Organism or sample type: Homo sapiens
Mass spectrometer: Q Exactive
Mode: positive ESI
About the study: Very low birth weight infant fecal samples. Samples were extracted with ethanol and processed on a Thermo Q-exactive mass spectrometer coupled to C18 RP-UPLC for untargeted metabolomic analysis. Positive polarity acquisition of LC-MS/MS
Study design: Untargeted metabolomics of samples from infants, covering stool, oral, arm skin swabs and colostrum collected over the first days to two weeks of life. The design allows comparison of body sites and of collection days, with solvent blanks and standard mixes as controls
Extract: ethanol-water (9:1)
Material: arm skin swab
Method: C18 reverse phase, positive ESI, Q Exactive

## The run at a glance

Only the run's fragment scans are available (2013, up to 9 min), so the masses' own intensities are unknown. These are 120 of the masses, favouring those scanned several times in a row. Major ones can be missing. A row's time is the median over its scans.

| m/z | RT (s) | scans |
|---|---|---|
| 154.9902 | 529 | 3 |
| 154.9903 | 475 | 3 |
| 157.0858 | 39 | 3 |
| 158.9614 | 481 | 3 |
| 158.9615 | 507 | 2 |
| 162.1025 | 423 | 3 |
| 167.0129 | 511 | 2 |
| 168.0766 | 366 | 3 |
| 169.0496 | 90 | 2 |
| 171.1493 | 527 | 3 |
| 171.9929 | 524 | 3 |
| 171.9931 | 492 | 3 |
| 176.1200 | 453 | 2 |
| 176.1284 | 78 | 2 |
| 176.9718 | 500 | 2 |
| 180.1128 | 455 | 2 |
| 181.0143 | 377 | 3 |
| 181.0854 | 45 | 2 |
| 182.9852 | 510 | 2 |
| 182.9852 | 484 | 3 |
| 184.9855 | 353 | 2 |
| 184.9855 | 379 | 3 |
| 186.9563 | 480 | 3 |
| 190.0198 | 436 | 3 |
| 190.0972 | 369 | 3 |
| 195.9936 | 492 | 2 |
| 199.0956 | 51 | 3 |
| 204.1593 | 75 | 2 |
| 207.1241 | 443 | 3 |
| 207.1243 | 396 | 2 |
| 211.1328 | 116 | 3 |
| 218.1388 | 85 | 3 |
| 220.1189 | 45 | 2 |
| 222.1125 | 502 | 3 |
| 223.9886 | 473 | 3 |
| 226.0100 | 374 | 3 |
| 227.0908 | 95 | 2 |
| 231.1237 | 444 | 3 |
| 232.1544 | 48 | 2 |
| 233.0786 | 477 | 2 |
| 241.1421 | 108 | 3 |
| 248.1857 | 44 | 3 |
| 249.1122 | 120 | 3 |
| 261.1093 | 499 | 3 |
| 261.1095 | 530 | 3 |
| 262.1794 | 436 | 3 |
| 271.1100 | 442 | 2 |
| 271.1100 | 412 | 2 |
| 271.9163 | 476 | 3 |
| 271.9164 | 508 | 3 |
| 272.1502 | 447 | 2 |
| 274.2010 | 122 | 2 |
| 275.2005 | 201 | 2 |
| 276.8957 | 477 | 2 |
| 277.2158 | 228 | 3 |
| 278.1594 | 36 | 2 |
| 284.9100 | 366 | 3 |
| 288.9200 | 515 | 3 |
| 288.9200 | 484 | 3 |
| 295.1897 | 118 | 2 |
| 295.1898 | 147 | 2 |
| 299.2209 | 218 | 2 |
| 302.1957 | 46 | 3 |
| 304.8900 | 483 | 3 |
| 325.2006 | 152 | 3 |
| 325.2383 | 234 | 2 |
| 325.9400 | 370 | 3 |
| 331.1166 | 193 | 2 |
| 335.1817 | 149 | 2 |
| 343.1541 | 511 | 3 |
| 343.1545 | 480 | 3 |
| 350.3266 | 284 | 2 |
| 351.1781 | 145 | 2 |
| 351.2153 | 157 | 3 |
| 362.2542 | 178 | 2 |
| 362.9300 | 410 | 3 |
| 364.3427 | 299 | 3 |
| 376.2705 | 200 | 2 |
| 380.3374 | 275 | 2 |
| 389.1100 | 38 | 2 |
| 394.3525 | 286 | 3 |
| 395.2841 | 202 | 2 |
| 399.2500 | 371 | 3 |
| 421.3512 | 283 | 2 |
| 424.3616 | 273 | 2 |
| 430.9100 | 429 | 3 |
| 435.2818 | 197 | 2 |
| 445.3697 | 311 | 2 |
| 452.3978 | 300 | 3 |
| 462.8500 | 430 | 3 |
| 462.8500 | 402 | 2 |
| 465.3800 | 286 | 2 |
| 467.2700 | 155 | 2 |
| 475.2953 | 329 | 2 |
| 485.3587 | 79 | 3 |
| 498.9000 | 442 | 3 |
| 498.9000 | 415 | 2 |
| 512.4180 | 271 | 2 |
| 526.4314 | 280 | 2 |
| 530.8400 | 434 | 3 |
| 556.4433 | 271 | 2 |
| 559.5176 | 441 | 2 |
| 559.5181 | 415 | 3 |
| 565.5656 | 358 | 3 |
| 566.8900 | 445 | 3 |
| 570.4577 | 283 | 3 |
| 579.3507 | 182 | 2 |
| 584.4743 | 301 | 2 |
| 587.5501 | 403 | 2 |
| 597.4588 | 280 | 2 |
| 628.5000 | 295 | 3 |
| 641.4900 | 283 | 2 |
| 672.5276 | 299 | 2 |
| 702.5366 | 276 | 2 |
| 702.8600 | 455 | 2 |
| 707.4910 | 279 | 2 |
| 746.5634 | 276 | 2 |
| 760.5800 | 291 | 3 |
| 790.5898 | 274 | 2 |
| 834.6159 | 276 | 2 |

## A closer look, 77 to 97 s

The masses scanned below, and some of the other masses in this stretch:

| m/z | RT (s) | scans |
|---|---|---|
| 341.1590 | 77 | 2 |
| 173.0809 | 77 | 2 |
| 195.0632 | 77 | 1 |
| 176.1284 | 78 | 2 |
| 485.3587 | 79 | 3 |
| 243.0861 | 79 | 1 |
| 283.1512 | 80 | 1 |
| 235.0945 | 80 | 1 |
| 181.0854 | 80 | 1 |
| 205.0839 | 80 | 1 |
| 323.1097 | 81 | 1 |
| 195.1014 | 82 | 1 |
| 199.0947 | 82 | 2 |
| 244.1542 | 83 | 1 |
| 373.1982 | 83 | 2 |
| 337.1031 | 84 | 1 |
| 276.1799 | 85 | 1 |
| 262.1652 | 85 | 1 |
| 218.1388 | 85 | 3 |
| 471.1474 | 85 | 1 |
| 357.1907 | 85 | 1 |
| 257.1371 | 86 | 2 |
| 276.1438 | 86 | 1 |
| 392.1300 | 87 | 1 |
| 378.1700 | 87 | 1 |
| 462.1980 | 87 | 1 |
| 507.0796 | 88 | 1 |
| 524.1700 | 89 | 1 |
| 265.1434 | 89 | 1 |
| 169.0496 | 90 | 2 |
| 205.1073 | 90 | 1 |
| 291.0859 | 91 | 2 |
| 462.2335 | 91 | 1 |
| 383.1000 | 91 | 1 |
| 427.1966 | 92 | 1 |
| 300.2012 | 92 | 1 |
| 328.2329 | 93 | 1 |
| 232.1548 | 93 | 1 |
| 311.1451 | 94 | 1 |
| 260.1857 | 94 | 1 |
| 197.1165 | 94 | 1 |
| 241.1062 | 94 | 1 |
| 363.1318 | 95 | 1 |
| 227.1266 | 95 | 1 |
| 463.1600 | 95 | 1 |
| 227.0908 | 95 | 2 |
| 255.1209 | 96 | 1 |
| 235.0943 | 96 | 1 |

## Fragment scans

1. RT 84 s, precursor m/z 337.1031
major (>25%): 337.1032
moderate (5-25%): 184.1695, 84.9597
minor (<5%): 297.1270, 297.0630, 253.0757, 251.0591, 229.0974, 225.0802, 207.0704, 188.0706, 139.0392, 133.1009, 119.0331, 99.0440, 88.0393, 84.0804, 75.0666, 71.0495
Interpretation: Fragments with one fitting formula: 133.1009 C10H13+, 88.0393 C3H6NO2+, 84.0804 C5H10N+.

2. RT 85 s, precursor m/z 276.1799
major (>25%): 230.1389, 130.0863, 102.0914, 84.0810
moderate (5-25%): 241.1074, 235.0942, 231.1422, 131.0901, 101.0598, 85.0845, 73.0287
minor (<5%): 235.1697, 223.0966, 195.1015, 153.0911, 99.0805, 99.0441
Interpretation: Composition C13H26NO5+; not identified further. A better scan would help confirm this. Confidence 0.95.
Annotated peaks: 73.0287 C3H5O2+ | 84.0810 C5H10N+ | 101.0598 C5H9O2+ | 102.0914 C5H12NO+ | 130.0863 C6H12NO2+ | 230.1389 C11H20NO4+ (C2H6O lost)

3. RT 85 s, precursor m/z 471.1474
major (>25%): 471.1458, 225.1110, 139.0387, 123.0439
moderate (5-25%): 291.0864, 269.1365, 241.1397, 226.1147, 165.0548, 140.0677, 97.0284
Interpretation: Best ion formula, uncertain: C19H28NaO12+. Confidence 0.62.
Annotated peaks: 97.0284 C5H5O2+ | 123.0439 C7H7O2+ | 139.0387 C7H7O3+ | 165.0548 C9H9O3+ | 241.1397 C11H22NaO4+ | 291.0864 C13H16NaO6+ | 471.1458 C19H28NaO12+ (precursor)

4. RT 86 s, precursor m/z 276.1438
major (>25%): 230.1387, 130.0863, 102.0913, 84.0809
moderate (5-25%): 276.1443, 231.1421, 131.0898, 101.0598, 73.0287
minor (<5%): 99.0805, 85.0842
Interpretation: Likely formula C12H21NO6 ([M+H]+, ion C12H22NO6+). Confidence 0.87. Class: Carboxylic acids and derivatives.
Annotated peaks: 73.0287 C3H5O2+ | 84.0809 C5H10N+ | 101.0598 C5H9O2+ | 102.0913 C5H12NO+ | 130.0863 C6H12NO2+ | 230.1387 C11H20NO4+ (CH2O2 lost) | 276.1443 C12H22NO6+ (precursor)

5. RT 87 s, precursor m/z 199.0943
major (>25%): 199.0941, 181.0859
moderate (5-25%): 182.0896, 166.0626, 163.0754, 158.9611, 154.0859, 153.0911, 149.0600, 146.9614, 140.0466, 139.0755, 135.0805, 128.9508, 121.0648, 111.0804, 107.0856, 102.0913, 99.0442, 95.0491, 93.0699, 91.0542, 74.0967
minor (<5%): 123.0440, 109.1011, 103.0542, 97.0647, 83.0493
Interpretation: Not annotated.

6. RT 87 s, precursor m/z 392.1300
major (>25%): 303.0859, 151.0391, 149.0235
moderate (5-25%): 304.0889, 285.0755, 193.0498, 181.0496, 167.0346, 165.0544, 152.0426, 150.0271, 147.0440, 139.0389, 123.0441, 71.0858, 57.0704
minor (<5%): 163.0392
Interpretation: Likely formula C19H18O8 ([M+NH4]+, ion C19H22NO8+). Confidence 0.88.
Annotated peaks: 57.0704 C4H9+ | 71.0858 C5H11+ | 123.0441 C7H7O2+ | 139.0389 C7H7O3+ | 147.0440 C9H7O2+ | 149.0235 C8H5O3+ | 151.0391 C8H7O3+ | 163.0392 C9H7O3+ | 165.0544 C9H9O3+ | 167.0346 C8H7O4+ | 181.0496 C9H9O4+ | 193.0498 C10H9O4+ | 285.0755 C16H13O5+ | 303.0859 C16H15O6+ (C3H7NO2 lost)

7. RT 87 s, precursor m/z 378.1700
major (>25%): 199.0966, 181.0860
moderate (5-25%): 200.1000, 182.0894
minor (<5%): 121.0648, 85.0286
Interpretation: Candidate ion formulas, none certain: C15H28N3O6S+ 0.10.

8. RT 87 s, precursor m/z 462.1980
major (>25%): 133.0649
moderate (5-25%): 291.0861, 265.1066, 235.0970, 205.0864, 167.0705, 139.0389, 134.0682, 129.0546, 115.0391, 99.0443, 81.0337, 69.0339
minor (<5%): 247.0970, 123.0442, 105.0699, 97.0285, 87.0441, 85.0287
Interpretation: Likely formula C20H28O11 ([M+NH4]+, ion C20H32NO11+). A better scan would help confirm this. Confidence 0.83.
Annotated peaks: 69.0339 C4H5O+ | 81.0337 C5H5O+ | 85.0287 C4H5O2+ | 97.0285 C5H5O2+ | 99.0443 C5H7O2+ | 115.0391 C5H7O3+ | 123.0442 C7H7O2+ | 129.0546 C6H9O3+ | 133.0649 C9H9O+ | 139.0389 C7H7O3+ | 167.0705 C9H11O3+ | 205.0864 C12H13O3+ | 235.0970 C13H15O4+ | 265.1066 C14H17O5+

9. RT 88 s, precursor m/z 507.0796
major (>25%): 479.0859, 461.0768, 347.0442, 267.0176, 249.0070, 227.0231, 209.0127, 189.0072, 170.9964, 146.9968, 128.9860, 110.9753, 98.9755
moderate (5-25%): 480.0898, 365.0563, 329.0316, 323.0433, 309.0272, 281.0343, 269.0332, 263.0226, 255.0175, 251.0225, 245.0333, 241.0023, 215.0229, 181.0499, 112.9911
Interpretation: Reads as metal adduct ion. Confidence 0.75.

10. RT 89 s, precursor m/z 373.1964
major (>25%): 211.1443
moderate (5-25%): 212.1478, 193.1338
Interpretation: Best ion formula, uncertain: C17H29N2O7+. Confidence 0.61.
Annotated peaks: 193.1338 C11H17N2O+ | 211.1443 C11H19N2O2+

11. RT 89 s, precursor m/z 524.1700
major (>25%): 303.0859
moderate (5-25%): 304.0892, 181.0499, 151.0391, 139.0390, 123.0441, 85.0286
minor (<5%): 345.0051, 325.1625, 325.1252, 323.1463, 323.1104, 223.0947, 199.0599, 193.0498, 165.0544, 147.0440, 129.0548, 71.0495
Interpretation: Fragments with one fitting formula: 85.0286 C4H5O2+. Candidate ion formulas, none certain: C19H30N3O14+ 0.12.

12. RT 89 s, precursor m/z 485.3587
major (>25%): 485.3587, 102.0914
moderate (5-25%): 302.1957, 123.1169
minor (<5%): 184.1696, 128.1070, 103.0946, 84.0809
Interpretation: [M+H]+ of C26H48N2O6, probably CC1(C)CC(OC(=O)CCC(=O)OC2CC(C)(C)N(CCO)C(C)(C)C2)CC(C)(C)N1CCO. Confidence 0.72. Class: Piperidines.
Annotated peaks: 102.0914 C5H12NO+ | 123.1169 C9H15+ | 128.1070 C7H14NO+ | 184.1696 C11H22NO+ | 302.1957 C15H28NO5+ | 485.3587 C26H49N2O6+ (precursor)
Possible structures for C26H48N2O6 [M+H]+ (probability): CC1(C)CC(OC(=O)CCC(=O)OC2CC(C)(C)N(CCO)C(C)(C)C2)CC(C)(C)N1CCO 72% | CCON1C(C)(C)CC(OC(=O)CCC(=O)OC2CC(C)(C)N(OCC)C(C)(C)C2)CC1(C)C 4% | none of these 24%

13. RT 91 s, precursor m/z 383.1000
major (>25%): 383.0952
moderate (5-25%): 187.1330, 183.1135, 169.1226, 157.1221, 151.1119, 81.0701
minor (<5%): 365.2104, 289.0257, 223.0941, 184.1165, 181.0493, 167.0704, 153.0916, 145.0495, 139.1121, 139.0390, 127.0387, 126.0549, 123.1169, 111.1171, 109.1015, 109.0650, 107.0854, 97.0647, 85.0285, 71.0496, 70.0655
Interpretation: Fragments with one fitting formula: 123.1169 C9H15+, 109.1015 C8H13+, 107.0854 C8H11+, 85.0285 C4H5O2+, 81.0701 C6H9+, 70.0655 C4H8N+.

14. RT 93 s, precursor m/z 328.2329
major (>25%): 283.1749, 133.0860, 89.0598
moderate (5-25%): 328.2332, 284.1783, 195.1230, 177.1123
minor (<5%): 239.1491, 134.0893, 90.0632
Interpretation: Tentatively CCOCCOCCOCCOCCOCCOCCO (C14H30O7, [M+NH4]+). Confidence 0.63. Class: Organooxygen compounds.
Annotated peaks: 89.0598 C4H9O2+ | 133.0860 C6H13O3+ | 177.1123 C8H17O4+ | 195.1230 C8H19O5+ | 239.1491 C10H23O6+ (C4H11NO lost) | 283.1749 C12H27O7+ (C2H7N lost) | 328.2332 C14H34NO7+ (precursor)
Possible structures for C14H30O7 [M+NH4]+ (probability): CCOCCOCCOCCOCCOCCOCCO 63% | none of these 37%

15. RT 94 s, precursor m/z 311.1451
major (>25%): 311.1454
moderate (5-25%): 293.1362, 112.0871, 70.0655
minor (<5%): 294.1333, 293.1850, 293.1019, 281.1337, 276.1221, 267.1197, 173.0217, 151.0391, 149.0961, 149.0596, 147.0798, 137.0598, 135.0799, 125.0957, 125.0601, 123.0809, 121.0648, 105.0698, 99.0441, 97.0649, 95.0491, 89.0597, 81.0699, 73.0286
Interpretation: Mass differences fit H2O to 293.1362, CH2O to 281.1337. Fragments with one fitting formula: 105.0698 C8H9+, 89.0597 C4H9O2+, 81.0699 C6H9+, 73.0286 C3H5O2+, 70.0655 C4H8N+. Often a marker: 89.0597 (polyethylene glycol unit), 70.0655 (proline immonium); isomers are possible.

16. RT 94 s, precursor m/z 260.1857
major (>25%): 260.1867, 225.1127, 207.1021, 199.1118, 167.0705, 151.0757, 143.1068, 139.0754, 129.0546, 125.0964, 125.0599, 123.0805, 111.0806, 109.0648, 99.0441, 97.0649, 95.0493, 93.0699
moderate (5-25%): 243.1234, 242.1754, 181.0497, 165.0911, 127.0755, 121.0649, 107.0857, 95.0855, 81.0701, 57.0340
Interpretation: Composition C13H26NO4+; not identified further. A better scan would help confirm this. Confidence 0.97.
Annotated peaks: 57.0340 C3H5O+ | 81.0701 C6H9+ | 93.0699 C7H9+ | 95.0493 C6H7O+ | 95.0855 C7H11+ | 97.0649 C6H9O+ | 99.0441 C5H7O2+ | 107.0857 C8H11+ | 109.0648 C7H9O+ | 111.0806 C7H11O+ | 121.0649 C8H9O+ | 125.0599 C7H9O2+ | 127.0755 C7H11O2+ | 129.0546 C6H9O3+ | 139.0754 C8H11O2+ | 143.1068 C8H15O2+ | 165.0911 C10H13O2+ | 242.1754 C13H24NO3+ (H2O lost) | 260.1867 C13H26NO4+ (precursor)

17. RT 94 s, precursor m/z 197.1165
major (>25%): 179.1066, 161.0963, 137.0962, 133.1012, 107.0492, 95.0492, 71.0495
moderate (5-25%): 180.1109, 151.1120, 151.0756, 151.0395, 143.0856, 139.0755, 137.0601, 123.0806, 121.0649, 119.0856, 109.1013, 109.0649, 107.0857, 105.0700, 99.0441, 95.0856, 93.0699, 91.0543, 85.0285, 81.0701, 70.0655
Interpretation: Mass differences fit H2O to 179.1066, 2 H2O to 161.0963, C2H4O2 to 137.0962, CH2O2 + H2O to 133.1012. Fragments with one fitting formula: 133.1012 C10H13+, 119.0856 C9H11+, 109.1013 C8H13+, 107.0857 C8H11+, 105.0700 C8H9+, 95.0856 C7H11+, 93.0699 C7H9+, 91.0543 C7H7+, 85.0285 C4H5O2+, 81.0701 C6H9+.

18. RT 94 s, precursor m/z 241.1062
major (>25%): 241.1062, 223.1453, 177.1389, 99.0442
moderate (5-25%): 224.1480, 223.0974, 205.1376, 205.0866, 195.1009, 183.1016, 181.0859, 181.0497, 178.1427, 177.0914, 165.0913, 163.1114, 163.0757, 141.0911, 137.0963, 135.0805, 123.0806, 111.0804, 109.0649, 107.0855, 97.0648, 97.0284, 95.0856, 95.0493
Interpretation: Composition C12H17O5+; not identified further. A better scan would help confirm this.

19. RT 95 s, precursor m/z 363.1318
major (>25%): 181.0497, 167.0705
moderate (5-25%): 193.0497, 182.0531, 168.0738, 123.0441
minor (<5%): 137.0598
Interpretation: Likely formula C15H22O10 ([M+H]+, ion C15H23O10+). Confidence 0.83.
Annotated peaks: 123.0441 C7H7O2+ | 137.0598 C8H9O2+ | 167.0705 C9H11O3+ | 181.0497 C9H9O4+ | 193.0497 C10H9O4+
Possible structures for C15H22O10 [M+H]+ (probability): 2,3,4,5,6-pentahydroxyhexyl 4-hydroxy-3,5-dimethoxybenzoate, COc1cc(C(=O)OCC(O)C(O)C(O)C(O)CO)cc(OC)c1O 49% | COc1cc(C(=O)C(O)C(O)C(O)C(O)C(O)CO)cc(OC)c1O (in silico) 4% | none of these 47%

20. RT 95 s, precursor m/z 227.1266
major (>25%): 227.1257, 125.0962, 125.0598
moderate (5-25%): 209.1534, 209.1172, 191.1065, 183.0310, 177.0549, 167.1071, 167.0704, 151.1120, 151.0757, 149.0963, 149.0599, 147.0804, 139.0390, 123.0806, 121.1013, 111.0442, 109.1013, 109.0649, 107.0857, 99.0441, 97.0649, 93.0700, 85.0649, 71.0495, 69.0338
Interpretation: Mass differences fit H2O to 209.1172, 2 H2O to 191.1065. Candidate ion formulas, none certain: C12H19O4+ 0.75. Under C12H19O4+: peaks explained: 209.1172 C12H17O3+, 191.1065 C12H15O2+, 167.1071 C10H15O2+, 167.0704 C9H11O3+, 151.1120 C10H15O+, 151.0757 C9H11O2+, 149.0963 C10H13O+, 149.0599 C9H9O2+, 147.0804 C10H11O+, 139.0390 C7H7O3+, 125.0598 C7H9O2+, 111.0442 C6H7O2+, 109.1013 C8H13+, 109.0649 C7H9O+, 107.0857 C8H11+, 99.0441 C5H7O2+, 97.0649 C6H9O+, 93.0700 C7H9+, 85.0649 C5H9O+, 71.0495 C4H7O+, 69.0338 C4H5O+.

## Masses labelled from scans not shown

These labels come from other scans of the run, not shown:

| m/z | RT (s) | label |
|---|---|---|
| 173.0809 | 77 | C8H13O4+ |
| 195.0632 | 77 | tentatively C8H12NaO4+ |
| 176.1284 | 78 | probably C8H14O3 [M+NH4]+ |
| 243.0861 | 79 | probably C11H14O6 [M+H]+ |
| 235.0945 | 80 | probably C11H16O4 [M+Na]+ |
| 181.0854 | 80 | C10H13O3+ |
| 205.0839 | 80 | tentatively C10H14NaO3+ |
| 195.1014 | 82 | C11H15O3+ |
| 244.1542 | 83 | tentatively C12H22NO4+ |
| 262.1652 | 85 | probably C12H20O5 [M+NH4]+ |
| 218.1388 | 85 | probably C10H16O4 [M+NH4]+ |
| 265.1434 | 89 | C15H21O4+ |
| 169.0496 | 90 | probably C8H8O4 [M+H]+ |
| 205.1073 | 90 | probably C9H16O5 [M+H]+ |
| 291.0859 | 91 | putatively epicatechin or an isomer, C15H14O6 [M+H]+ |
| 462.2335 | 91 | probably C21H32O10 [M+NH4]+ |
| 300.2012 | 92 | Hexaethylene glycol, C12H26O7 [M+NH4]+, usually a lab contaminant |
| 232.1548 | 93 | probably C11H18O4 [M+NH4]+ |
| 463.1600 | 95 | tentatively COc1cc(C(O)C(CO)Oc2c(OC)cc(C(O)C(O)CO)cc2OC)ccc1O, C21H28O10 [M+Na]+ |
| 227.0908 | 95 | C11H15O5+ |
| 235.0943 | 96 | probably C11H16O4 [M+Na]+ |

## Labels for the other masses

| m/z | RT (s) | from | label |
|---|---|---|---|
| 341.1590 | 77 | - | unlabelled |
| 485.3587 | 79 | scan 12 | likely CC1(C)CC(OC(=O)CCC(=O)OC2CC(C)(C)N(CCO)C(C)(C)C2)CC(C)(C)N1CCO, C26H48N2O6 [M+H]+, usually a lab contaminant |
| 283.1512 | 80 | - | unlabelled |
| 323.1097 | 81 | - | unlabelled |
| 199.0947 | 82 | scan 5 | unlabelled |
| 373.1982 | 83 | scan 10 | tentatively C17H29N2O7+ |
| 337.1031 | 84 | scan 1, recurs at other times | unlabelled (perhaps background, or a peak's tail) |
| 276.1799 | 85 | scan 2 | probably C13H26NO5+ |
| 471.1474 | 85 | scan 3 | tentatively C19H28NaO12+ |
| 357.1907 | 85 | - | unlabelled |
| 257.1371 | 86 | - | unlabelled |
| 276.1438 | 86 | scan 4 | probably C12H21NO6 [M+H]+ |
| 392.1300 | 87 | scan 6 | probably C19H18O8 [M+NH4]+ |
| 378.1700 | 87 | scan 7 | unlabelled |
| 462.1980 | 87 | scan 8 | probably C20H28O11 [M+NH4]+ |
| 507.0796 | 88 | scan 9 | probably a metal adduct ion |
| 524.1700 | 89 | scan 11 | unlabelled |
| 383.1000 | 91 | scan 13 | unlabelled |
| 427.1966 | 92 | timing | probably [M+H-H2O]+ of the molecule that gives 462.2335 (C21H32O10) |
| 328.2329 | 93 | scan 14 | tentatively CCOCCOCCOCCOCCOCCOCCO, C14H30O7 [M+NH4]+, usually a lab contaminant |
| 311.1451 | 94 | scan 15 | unlabelled |
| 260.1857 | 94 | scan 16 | probably C13H26NO4+ |
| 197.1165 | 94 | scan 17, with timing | probably [M+H-H2O]+ of the molecule that gives 232.1548 (C11H18O4) |
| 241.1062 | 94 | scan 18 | probably C12H17O5+ |
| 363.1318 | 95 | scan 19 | probably C15H22O10 [M+H]+ |
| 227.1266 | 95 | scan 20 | unlabelled |
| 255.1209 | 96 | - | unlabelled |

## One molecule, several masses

- At 91 s, 2 masses probably come from one molecule, C21H32O10: 462.2335 [M+NH4]+ and 427.1966 [M+H-H2O]+.
- At 93 s, 2 masses probably come from one molecule, C11H18O4: 232.1548 [M+NH4]+ and 197.1165 [M+H-H2O]+.